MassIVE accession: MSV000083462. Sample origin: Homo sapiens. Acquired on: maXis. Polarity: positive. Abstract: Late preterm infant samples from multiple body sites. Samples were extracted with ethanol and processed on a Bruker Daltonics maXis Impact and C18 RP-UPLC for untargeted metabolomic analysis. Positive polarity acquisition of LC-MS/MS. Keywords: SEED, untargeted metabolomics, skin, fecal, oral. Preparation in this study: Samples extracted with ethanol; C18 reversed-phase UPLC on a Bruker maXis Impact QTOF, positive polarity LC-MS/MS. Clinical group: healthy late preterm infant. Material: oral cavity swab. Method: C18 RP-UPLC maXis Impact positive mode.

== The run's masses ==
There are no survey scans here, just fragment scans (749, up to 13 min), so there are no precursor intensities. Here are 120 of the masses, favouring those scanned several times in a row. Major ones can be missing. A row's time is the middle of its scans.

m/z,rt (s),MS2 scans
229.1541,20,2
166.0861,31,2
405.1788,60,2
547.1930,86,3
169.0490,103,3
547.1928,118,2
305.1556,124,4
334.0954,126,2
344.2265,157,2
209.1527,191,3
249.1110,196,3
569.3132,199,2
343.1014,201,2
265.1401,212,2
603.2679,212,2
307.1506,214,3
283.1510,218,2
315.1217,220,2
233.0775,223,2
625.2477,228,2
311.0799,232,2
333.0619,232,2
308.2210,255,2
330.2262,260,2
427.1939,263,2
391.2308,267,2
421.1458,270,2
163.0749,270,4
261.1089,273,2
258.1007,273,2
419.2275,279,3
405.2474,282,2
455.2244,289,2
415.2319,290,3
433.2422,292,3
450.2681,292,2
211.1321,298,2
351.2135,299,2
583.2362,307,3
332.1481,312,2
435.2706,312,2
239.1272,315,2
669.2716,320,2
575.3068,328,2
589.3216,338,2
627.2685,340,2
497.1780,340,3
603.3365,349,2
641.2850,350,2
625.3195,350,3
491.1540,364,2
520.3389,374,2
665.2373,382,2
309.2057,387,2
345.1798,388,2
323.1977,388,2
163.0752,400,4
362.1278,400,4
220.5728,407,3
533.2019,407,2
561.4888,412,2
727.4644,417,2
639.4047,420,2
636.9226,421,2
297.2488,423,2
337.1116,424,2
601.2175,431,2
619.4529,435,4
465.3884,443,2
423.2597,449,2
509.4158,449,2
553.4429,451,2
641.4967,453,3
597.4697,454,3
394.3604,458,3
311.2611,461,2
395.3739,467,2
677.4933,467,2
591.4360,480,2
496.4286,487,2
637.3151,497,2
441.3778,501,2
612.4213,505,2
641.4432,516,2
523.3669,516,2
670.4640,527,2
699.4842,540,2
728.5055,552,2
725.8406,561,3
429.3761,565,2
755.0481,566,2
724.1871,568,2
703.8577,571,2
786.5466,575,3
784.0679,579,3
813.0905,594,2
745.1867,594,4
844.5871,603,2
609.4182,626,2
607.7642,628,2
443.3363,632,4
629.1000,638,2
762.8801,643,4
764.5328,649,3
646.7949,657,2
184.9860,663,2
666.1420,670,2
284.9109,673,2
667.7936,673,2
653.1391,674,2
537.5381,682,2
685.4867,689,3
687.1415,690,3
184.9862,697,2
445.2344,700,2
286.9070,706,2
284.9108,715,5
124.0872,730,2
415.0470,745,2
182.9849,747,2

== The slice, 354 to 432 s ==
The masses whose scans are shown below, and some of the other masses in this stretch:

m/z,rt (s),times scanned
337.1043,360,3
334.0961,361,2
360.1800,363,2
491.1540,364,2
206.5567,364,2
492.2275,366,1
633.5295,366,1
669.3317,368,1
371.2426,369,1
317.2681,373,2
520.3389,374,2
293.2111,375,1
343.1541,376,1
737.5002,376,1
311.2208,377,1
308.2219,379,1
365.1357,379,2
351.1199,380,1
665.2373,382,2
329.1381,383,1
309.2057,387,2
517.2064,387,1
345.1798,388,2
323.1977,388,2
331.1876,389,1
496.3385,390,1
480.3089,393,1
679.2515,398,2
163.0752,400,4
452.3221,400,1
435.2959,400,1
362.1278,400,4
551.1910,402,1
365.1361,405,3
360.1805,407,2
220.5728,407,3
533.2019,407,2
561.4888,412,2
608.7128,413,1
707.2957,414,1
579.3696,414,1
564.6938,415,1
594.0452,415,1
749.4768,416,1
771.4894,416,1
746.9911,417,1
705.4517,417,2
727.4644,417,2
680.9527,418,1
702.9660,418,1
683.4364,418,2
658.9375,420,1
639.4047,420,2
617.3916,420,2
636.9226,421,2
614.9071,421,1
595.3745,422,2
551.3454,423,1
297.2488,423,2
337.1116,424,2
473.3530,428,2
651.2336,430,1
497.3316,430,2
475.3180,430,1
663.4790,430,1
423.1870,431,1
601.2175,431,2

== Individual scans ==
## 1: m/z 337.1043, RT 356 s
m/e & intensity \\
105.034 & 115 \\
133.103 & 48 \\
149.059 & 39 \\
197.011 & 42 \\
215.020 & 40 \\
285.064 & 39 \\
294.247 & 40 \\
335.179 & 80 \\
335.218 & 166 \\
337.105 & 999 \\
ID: Best ion formula, uncertain: C18H18NaO5+. This scan alone may not settle the call.

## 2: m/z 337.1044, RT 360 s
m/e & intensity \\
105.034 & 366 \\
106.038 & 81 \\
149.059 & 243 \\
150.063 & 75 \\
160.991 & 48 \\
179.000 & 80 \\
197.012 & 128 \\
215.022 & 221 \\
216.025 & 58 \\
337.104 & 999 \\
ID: [M+Na]+ of C18H18O5, probably Diethylene glycol dibenzoate, O=C(OCCOCCOC(=O)c1ccccc1)c1ccccc1.

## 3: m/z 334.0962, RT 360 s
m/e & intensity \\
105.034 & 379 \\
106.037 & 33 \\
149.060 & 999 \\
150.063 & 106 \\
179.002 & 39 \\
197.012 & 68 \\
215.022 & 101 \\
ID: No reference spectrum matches. Ranked ion formulas (unconfirmed): C15H17N3O4P+ 0.10.

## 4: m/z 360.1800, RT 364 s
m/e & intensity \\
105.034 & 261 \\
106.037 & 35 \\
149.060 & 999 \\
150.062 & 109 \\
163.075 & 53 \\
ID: Best ion formula, uncertain: C20H26NO5+.
Peaks: 163.075: C10H11O2+ | 149.060: C9H9O2+ | 105.034: C7H5O+

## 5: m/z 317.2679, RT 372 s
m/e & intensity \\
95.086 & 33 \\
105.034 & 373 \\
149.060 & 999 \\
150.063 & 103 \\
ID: Ion C18H37O4+, likely [M+H]+ of C18H36O4; structure open.

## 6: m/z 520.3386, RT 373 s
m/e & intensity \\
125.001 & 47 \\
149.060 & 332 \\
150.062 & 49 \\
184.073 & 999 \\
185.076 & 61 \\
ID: Tentatively the lipid LPC 18:2 (C26H50NO7P, [M+H]+). This scan alone may not settle the call.
Peaks: 184.073: C5H15NO4P+ | 149.060: C9H9O2+ | 125.001: C2H6O4P+

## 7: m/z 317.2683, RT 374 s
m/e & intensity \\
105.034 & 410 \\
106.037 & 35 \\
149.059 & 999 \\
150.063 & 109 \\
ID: Ion C18H37O4+, likely [M+H]+ of C18H36O4; structure open.

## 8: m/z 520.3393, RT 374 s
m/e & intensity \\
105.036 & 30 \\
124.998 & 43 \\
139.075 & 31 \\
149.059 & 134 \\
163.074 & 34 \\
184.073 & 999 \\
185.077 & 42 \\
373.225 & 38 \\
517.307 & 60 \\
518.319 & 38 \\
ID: Ion C26H51NO7P+, likely [M+H]+ of C26H50NO7P; structure open. Class: Glycerophospholipids.
Peaks: 149.059: C9H9O2+ | 124.998: C2H6O4P+

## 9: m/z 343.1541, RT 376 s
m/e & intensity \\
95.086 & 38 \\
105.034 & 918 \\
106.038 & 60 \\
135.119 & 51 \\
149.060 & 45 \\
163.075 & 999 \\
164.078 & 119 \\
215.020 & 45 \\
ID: Tentatively Di(propylene glycol) dibenzoate, CC(COCC(C)OC(=O)c1ccccc1)OC(=O)c1ccccc1 (C20H22O5, [M+H]+).
Peaks: 163.075: C10H11O2+ | 149.060: C9H9O2+ | 105.034: C7H5O+
Candidates for C20H22O5 [M+H]+, with the chance of each: Di(propylene glycol) dibenzoate, CC(COCC(C)OC(=O)c1ccccc1)OC(=O)c1ccccc1 (0.60) | 2-(2-benzoyloxypropoxy)propyl benzoate, CC(COC(=O)c1ccccc1)OCC(C)OC(=O)c1ccccc1 (0.11) | 3-(3-benzoyloxypropoxy)propyl benzoate, O=C(OCCCOCCCOC(=O)c1ccccc1)c1ccccc1 (0.10) | 2-(1-benzoyloxypropan-2-yloxy)propyl benzoate, CC(COC(=O)c1ccccc1)OC(C)COC(=O)c1ccccc1 (0.09) | none of these (0.10)

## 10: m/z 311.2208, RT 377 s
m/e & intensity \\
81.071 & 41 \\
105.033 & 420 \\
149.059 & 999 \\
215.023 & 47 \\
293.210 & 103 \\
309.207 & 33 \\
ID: Ion C18H31O4+, likely [M+H]+ of C18H30O4; structure open.
Peaks: 293.210: C18H29O3+ | 149.059: C9H9O2+ | 105.033: C7H5O+ | 81.071: C6H9+

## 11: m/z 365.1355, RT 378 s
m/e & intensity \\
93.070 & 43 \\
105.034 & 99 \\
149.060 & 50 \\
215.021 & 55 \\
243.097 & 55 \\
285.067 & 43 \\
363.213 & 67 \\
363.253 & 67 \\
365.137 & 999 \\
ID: Ion C20H22NaO5+, likely [M+Na]+ of C20H22O5; structure open. This scan alone may not settle the call.
Peaks: 365.137: precursor | 243.097: C13H16NaO3+ | 149.060: C9H9O2+ | 105.034: C7H5O+ | 93.070: C7H9+
Candidates for C20H22O5 [M+Na]+, with the chance of each: Di(propylene glycol) dibenzoate, CC(COCC(C)OC(=O)c1ccccc1)OC(=O)c1ccccc1 (0.20) | 2-(2-benzoyloxypropoxy)propyl benzoate, CC(COC(=O)c1ccccc1)OCC(C)OC(=O)c1ccccc1 (0.11) | 3-(3-benzoyloxypropoxy)propyl benzoate, O=C(OCCCOCCCOC(=O)c1ccccc1)c1ccccc1 (0.08) | none of these (0.61)

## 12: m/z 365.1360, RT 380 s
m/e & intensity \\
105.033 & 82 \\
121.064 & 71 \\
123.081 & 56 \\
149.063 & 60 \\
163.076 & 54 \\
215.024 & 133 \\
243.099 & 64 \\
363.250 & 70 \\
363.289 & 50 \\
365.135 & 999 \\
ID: Best ion formula, uncertain: C20H22NaO5+. This scan alone may not settle the call.

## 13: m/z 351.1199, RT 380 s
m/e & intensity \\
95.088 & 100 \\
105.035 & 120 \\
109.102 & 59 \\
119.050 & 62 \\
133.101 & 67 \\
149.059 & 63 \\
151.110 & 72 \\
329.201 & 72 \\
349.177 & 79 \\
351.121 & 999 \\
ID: Composition C21H19O5+; not identified further. This scan alone may not settle the call.

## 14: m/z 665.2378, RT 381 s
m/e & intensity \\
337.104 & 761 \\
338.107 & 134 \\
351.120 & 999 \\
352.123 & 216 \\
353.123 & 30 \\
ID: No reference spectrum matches. Ranked ion formulas (unconfirmed): C39H37O10+ 0.12.

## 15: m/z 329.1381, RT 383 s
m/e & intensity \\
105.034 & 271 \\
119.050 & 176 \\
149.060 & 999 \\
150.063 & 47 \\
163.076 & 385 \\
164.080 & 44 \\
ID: Tentatively 2-(2-benzoyloxyethoxy)ethyl 4-methylbenzoate, Cc1ccc(C(=O)OCCOCCOC(=O)c2ccccc2)cc1 (C19H20O5, [M+H]+). Class: Benzene and substituted derivatives.
Peaks: 163.076: C10H11O2+ | 149.060: C9H9O2+ | 119.050: C8H7O+ | 105.034: C7H5O+
Candidates for C19H20O5 [M+H]+, with the chance of each: 2-(2-benzoyloxyethoxy)ethyl 4-methylbenzoate, Cc1ccc(C(=O)OCCOCCOC(=O)c2ccccc2)cc1 (0.61) | none of these (0.39)

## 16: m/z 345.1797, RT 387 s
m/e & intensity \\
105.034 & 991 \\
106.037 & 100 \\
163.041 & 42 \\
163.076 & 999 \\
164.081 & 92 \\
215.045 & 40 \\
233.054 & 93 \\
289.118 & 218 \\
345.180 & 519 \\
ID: Ion C15H31NaO5P+, likely [M+Na]+ of C15H31O5P; structure open. Class: Organic phosphonic acids and derivatives. This scan alone may not settle the call.
Peaks: 345.180: precursor | 289.118: C11H23NaO5P+ | 233.054: C7H15NaO5P+ | 163.076: C10H11O2+ | 105.034: C7H5O+
Candidates for C15H31O5P [M+Na]+, with the chance of each: butyl 3-dibutoxyphosphorylpropanoate, CCCCOC(=O)CCP(=O)(OCCCC)OCCCC (0.33) | butyl 2-dibutoxyphosphorylpropanoate, CCCCOC(=O)C(C)P(=O)(OCCCC)OCCCC (0.05) | none of these (0.62)

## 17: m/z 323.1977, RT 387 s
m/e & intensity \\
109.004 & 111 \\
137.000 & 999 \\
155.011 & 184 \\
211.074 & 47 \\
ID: Appears at about the same time as scan 16, and together they fit one molecule, C15H31O5P, as [M+Na]+ there and [M+H]+ here. [M+H]+ of C15H31O5P, probably butyl 3-dibutoxyphosphorylpropanoate, CCCCOC(=O)CCP(=O)(OCCCC)OCCCC.
Peaks: 211.074: C7H16O5P+ | 137.000: C3H6O4P+ | 109.004: C2H6O3P+
Candidates for C15H31O5P [M+H]+, with the chance of each: butyl 3-dibutoxyphosphorylpropanoate, CCCCOC(=O)CCP(=O)(OCCCC)OCCCC (0.72) | none of these (0.28)

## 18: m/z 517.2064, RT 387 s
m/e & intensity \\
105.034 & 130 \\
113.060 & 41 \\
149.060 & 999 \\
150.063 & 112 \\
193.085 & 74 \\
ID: Best ion formula, uncertain: C27H33O10+. Another ion of the same compound would help confirm this.
Peaks: 193.085: C11H13O3+ | 149.060: C9H9O2+ | 113.060: C6H9O2+ | 105.034: C7H5O+

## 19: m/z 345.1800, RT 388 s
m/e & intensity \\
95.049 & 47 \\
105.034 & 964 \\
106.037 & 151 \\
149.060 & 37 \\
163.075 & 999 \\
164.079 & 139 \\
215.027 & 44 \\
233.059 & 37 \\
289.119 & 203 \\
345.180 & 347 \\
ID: Appears at about the same time as scan 17, and together they fit one molecule, C15H31O5P, as [M+H]+ there and [M+Na]+ here. The ion is then C15H31NaO5P+.
Peaks: 345.180: precursor | 289.119: C11H23NaO5P+ | 163.075: C10H11O2+ | 105.034: C7H5O+ | 95.049: C6H7O+
Candidates for C15H31O5P [M+Na]+, with the chance of each: butyl 3-dibutoxyphosphorylpropanoate, CCCCOC(=O)CCP(=O)(OCCCC)OCCCC (0.33) | butyl 2-dibutoxyphosphorylpropanoate, CCCCOC(=O)C(C)P(=O)(OCCCC)OCCCC (0.05) | none of these (0.62)

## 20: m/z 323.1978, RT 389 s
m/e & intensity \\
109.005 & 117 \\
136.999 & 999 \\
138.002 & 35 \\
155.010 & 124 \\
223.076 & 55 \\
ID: Comes out with scan 16, and together they fit one molecule, C15H31O5P, as [M+Na]+ there and [M+H]+ here. [M+H]+ of C15H31O5P, probably butyl 3-dibutoxyphosphorylpropanoate, CCCCOC(=O)CCP(=O)(OCCCC)OCCCC.
Peaks: 155.010: C3H8O5P+ | 136.999: C3H6O4P+ | 109.005: C2H6O3P+
Candidates for C15H31O5P [M+H]+, with the chance of each: butyl 3-dibutoxyphosphorylpropanoate, CCCCOC(=O)CCP(=O)(OCCCC)OCCCC (0.71) | none of these (0.29)

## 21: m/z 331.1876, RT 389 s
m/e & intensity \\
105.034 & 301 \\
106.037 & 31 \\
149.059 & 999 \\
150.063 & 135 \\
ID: Tentatively 2-(2-heptoxyethoxy)ethyl benzoate, CCCCCCCOCCOCCOC(=O)c1ccccc1 (C18H28O4, [M+Na]+).
Peaks: 149.059: C9H9O2+ | 105.034: C7H5O+
Candidates for C18H28O4 [M+Na]+, with the chance of each: 2-(2-heptoxyethoxy)ethyl benzoate, CCCCCCCOCCOCCOC(=O)c1ccccc1 (0.58) | none of these (0.42)

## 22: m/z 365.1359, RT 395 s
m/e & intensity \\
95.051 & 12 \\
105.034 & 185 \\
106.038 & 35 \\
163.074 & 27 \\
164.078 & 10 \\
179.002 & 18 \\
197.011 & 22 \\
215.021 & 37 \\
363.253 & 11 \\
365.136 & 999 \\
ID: Tentatively Di(propylene glycol) dibenzoate, CC(COCC(C)OC(=O)c1ccccc1)OC(=O)c1ccccc1 (C20H22O5, [M+Na]+).
Peaks: 365.136: precursor | 105.034: C7H5O+
Candidates for C20H22O5 [M+Na]+, with the chance of each: Di(propylene glycol) dibenzoate, CC(COCC(C)OC(=O)c1ccccc1)OC(=O)c1ccccc1 (0.55) | 2-(2-benzoyloxypropoxy)propyl benzoate, CC(COC(=O)c1ccccc1)OCC(C)OC(=O)c1ccccc1 (0.16) | 2-(1-benzoyloxypropan-2-yloxy)propyl benzoate, CC(COC(=O)c1ccccc1)OC(C)COC(=O)c1ccccc1 (0.07) | none of these (0.22)

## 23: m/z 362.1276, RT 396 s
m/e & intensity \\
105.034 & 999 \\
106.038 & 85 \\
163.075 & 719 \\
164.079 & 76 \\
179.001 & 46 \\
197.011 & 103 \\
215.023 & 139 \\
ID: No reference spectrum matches. Ranked ion formulas (unconfirmed): C17H21N3O4P+ 0.11.

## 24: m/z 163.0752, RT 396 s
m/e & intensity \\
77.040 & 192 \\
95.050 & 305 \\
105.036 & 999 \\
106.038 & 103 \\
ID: Best ion formula, uncertain: C10H11O2+. This scan alone may not settle the call. Some main peaks are unassigned, so the spectrum may be mixed.

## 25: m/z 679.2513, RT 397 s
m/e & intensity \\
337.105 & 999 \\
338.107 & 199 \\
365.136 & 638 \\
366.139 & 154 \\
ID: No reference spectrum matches. Ranked ion formulas (unconfirmed): C40H39O10+ 0.18.

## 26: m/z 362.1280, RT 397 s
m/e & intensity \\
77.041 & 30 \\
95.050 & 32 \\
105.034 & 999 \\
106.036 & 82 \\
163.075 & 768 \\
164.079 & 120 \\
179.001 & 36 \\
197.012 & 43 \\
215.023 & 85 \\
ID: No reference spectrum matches. No confident formula.

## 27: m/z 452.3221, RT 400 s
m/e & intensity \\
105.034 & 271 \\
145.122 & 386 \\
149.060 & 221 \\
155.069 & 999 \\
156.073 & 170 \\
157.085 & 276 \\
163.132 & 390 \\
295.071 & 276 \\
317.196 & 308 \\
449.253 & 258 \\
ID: Tentatively Bis[2-(2-butoxyethoxy)ethyl] hexandioate, CCCCOCCOCCOC(=O)CCCCC(=O)OCCOCCOCCCC (C22H42O8, [M+NH4]+).
Peaks: 163.132: C8H19O3+ | 157.085: C8H13O3+ | 155.069: C8H11O3+ | 149.060: C9H9O2+ | 145.122: C8H17O2+ | 105.034: C7H5O+
Candidates for C22H42O8 [M+NH4]+, with the chance of each: Bis[2-(2-butoxyethoxy)ethyl] hexandioate, CCCCOCCOCCOC(=O)CCCCC(=O)OCCOCCOCCCC (0.65) | bis[2-[2-(2-methylpropoxy)ethoxy]ethyl] hexanedioate, CC(C)COCCOCCOC(=O)CCCCC(=O)OCCOCCOCC(C)C (0.05) | none of these (0.30)

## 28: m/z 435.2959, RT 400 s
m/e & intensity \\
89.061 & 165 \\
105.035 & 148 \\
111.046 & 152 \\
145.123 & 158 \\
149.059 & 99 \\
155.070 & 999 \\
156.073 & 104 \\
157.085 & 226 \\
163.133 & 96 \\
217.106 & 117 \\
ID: Comes out with scan 27, and the two masses fit one molecule, C22H42O8, as [M+NH4]+ there and [M+H]+ here. Level 3: C22H42O8 | [M+H]+ | Bis[2-(2-butoxyethoxy)ethyl] hexandioate or isomer | CCCCOCCOCCOC(=O)CCCCC(=O)OCCOCCOCCCC.
Peaks: 217.106: C10H17O5+ | 163.133: C8H19O3+ | 157.085: C8H13O3+ | 155.070: C8H11O3+ | 145.123: C8H17O2+ | 111.046: C6H7O2+ | 89.061: C4H9O2+

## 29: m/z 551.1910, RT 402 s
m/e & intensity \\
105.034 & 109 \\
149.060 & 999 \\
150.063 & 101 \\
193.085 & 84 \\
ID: Composition C30H31O10+; not identified further. This scan alone may not settle the call.
Peaks: 193.085: C11H13O3+ | 149.060: C9H9O2+ | 105.034: C7H5O+

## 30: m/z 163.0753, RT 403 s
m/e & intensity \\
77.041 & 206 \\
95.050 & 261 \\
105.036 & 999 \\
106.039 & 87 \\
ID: Composition C10H11O2+; not identified further. This scan alone may not settle the call. Some main peaks are unassigned, so the spectrum may be mixed.

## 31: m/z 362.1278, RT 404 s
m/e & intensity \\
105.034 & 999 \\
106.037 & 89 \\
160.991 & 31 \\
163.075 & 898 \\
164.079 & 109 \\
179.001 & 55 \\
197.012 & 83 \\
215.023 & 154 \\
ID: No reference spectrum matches. Ranked ion formulas (unconfirmed): C17H21N3O4P+ 0.09.

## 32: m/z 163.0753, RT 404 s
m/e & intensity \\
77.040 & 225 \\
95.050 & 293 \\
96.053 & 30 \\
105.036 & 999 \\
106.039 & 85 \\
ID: Best ion formula, uncertain: C10H11O2+. This scan alone may not settle the call. Some main peaks are unassigned, so the spectrum may be mixed.

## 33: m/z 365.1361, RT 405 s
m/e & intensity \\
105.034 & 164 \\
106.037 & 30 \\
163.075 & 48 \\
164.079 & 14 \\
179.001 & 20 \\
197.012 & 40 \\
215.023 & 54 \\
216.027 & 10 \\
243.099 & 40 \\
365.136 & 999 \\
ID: Tentatively Di(propylene glycol) dibenzoate, CC(COCC(C)OC(=O)c1ccccc1)OC(=O)c1ccccc1 (C20H22O5, [M+Na]+).
Peaks: 365.136: precursor | 163.075: C10H11O2+ | 105.034: C7H5O+
Candidates for C20H22O5 [M+Na]+, with the chance of each: Di(propylene glycol) dibenzoate, CC(COCC(C)OC(=O)c1ccccc1)OC(=O)c1ccccc1 (0.55) | 2-(2-benzoyloxypropoxy)propyl benzoate, CC(COC(=O)c1ccccc1)OCC(C)OC(=O)c1ccccc1 (0.16) | 2-(1-benzoyloxypropan-2-yloxy)propyl benzoate, CC(COC(=O)c1ccccc1)OC(C)COC(=O)c1ccccc1 (0.07) | none of these (0.22)

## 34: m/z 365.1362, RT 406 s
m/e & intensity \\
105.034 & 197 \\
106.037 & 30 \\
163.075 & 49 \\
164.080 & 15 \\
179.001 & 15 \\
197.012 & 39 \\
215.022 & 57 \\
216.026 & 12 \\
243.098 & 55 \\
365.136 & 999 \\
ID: Tentatively Di(propylene glycol) dibenzoate, CC(COCC(C)OC(=O)c1ccccc1)OC(=O)c1ccccc1 (C20H22O5, [M+Na]+).
Peaks: 365.136: precursor | 243.098: C13H16NaO3+ | 163.075: C10H11O2+ | 105.034: C7H5O+
Candidates for C20H22O5 [M+Na]+, with the chance of each: Di(propylene glycol) dibenzoate, CC(COCC(C)OC(=O)c1ccccc1)OC(=O)c1ccccc1 (0.55) | 2-(2-benzoyloxypropoxy)propyl benzoate, CC(COC(=O)c1ccccc1)OCC(C)OC(=O)c1ccccc1 (0.16) | 2-(1-benzoyloxypropan-2-yloxy)propyl benzoate, CC(COC(=O)c1ccccc1)OC(C)COC(=O)c1ccccc1 (0.07) | none of these (0.22)

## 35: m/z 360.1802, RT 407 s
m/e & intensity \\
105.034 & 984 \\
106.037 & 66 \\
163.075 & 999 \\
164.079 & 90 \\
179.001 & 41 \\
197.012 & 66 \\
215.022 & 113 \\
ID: Tentatively Di(propylene glycol) dibenzoate, CC(COCC(C)OC(=O)c1ccccc1)OC(=O)c1ccccc1 (C20H22O5, [M+NH4]+).
Peaks: 163.075: C10H11O2+ | 105.034: C7H5O+
Candidates for C20H22O5 [M+NH4]+, with the chance of each: Di(propylene glycol) dibenzoate, CC(COCC(C)OC(=O)c1ccccc1)OC(=O)c1ccccc1 (0.62) | 2-(2-benzoyloxypropoxy)propyl benzoate, CC(COC(=O)c1ccccc1)OCC(C)OC(=O)c1ccccc1 (0.14) | 2-(1-benzoyloxypropan-2-yloxy)propyl benzoate, CC(COC(=O)c1ccccc1)OC(C)COC(=O)c1ccccc1 (0.06) | 3-(3-benzoyloxypropoxy)propyl benzoate, O=C(OCCCOCCCOC(=O)c1ccccc1)c1ccccc1 (0.04) | none of these (0.14)

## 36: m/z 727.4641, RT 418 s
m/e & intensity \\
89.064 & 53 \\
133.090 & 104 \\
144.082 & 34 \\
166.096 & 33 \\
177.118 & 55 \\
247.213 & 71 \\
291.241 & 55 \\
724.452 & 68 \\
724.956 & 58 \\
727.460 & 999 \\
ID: Best ion formula, uncertain: C37H68NaO12+. Another ion of the same compound would help confirm this.

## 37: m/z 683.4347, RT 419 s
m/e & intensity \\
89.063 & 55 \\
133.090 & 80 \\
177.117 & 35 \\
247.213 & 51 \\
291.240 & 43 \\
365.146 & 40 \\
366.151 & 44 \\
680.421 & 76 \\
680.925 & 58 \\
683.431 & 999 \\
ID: Best ion formula, uncertain: C35H64NaO11+. This scan alone may not settle the call.

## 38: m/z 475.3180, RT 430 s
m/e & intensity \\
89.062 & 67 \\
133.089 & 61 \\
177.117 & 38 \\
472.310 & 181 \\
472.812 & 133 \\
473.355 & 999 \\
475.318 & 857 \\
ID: Best ion formula, uncertain: C27H43N2O5+. The call may need more than this one scan.

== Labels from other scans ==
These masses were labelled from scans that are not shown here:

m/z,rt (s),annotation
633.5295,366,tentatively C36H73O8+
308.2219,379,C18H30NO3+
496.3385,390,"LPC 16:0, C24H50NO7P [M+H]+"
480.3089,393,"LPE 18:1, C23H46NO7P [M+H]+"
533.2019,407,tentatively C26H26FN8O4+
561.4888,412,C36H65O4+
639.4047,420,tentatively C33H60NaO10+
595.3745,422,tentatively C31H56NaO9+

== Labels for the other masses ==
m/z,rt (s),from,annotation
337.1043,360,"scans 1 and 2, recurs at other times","likely Diethylene glycol dibenzoate, C18H18O5 [M+Na]+, usually a lab contaminant (perhaps background, or a peak's tail)"
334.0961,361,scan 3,unknown
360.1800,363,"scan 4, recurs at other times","tentatively C20H26NO5+ (perhaps background, or a peak's tail)"
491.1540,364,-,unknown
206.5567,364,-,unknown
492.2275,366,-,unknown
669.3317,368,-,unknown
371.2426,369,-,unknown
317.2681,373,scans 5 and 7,probably C18H36O4 [M+H]+
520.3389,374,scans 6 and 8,"tentatively LPC 18:2, C26H50NO7P [M+H]+"
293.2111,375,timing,probably [M+H-H2O]+ of the molecule that gives 311.2208 (C18H30O4)
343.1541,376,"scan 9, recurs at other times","tentatively Di(propylene glycol) dibenzoate, C20H22O5 [M+H]+, usually a lab contaminant (perhaps background, or a peak's tail)"
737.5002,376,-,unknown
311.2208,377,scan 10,probably C18H30O4 [M+H]+
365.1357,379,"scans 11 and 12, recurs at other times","probably C20H22O5 [M+Na]+ (perhaps background, or a peak's tail)"
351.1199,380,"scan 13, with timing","probably C21H19O5+, though it may just be [M+Na]+ of the molecule that gives 329.1381 (tentatively 2-(2-benzoyloxyethoxy)ethyl 4-methylbenzoate), usually a lab contaminant"
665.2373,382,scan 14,unknown
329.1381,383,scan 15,"tentatively 2-(2-benzoyloxyethoxy)ethyl 4-methylbenzoate, C19H20O5 [M+H]+, usually a lab contaminant"
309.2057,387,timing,"probably [M+H]+ of the molecule that gives 331.1876 (tentatively 2-(2-heptoxyethoxy)ethyl benzoate), usually a lab contaminant"
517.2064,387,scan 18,tentatively C27H33O10+
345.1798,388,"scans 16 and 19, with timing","probably [M+Na]+ of the molecule that gives 323.1977 (likely butyl 3-dibutoxyphosphorylpropanoate), usually a lab contaminant"
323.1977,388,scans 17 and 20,"likely butyl 3-dibutoxyphosphorylpropanoate, C15H31O5P [M+H]+, usually a lab contaminant"
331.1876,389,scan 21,"tentatively 2-(2-heptoxyethoxy)ethyl benzoate, C18H28O4 [M+Na]+, usually a lab contaminant"
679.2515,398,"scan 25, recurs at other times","unknown (perhaps background, or a peak's tail)"
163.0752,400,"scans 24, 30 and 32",tentatively C10H11O2+ (the spectrum may be mixed)
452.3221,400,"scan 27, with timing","probably [M+NH4]+ of the molecule that gives 435.2959 (tentatively Bis[2-(2-butoxyethoxy)ethyl] hexandioate or an isomer), usually a lab contaminant"
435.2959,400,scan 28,"tentatively Bis[2-(2-butoxyethoxy)ethyl] hexandioate or an isomer, C22H42O8 [M+H]+, usually a lab contaminant"
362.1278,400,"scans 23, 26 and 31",unknown
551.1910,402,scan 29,probably C30H31O10+
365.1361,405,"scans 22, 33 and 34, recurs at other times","tentatively Di(propylene glycol) dibenzoate, C20H22O5 [M+Na]+, usually a lab contaminant (perhaps background, or a peak's tail)"
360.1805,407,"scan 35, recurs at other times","tentatively Di(propylene glycol) dibenzoate, C20H22O5 [M+NH4]+, usually a lab contaminant (perhaps background, or a peak's tail)"
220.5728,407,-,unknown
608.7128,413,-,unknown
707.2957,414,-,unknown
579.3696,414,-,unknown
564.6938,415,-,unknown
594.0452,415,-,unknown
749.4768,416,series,"likely a PEG-type polymer or detergent, one of a series 44.026 Da apart in neutral mass"
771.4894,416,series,"likely a PEG-type polymer or detergent, one of a series 44.026 Da apart in neutral mass"
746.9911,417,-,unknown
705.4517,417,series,"likely a PEG-type polymer or detergent, one of a series 44.026 Da apart in neutral mass"
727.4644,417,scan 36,"tentatively C37H68NaO12+, in a PEG-type series, so probably a contaminant"
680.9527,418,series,"likely a PEG-type polymer or detergent, one of a series 44.026 Da apart in neutral mass"
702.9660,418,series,"likely a PEG-type polymer or detergent, one of a series 44.026 Da apart in neutral mass"
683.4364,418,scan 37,"tentatively C35H64NaO11+, in a PEG-type series, so probably a contaminant"
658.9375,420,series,"likely a PEG-type polymer or detergent, one of a series 44.026 Da apart in neutral mass"
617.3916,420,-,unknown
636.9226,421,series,"likely a PEG-type polymer or detergent, one of a series 44.026 Da apart in neutral mass"
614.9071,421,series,"likely a PEG-type polymer or detergent, one of a series 44.026 Da apart in neutral mass"
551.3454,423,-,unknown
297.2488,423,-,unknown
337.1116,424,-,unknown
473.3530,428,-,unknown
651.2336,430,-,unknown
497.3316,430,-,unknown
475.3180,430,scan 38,tentatively C27H43N2O5+
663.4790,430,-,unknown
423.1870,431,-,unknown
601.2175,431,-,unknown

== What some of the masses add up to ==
- At 377 s, 2 masses probably come from one molecule, C18H30O4: 311.2208 [M+H]+ and 293.2111 [M+H-H2O]+.
- At 388 s, 2 masses probably come from one molecule, likely butyl 3-dibutoxyphosphorylpropanoate (C15H31O5P), usually a lab contaminant: 323.1977 [M+H]+ and 345.1798 [M+Na]+.
- At 389 s, 2 masses probably come from one molecule, tentatively 2-(2-heptoxyethoxy)ethyl benzoate (C18H28O4), usually a lab contaminant: 331.1876 [M+Na]+ and 309.2057 [M+H]+.
- At 400 s, 2 masses probably come from one molecule, tentatively Bis[2-(2-butoxyethoxy)ethyl] hexandioate or an isomer (C22H42O8), usually a lab contaminant: 435.2959 [M+H]+ and 452.3221 [M+NH4]+.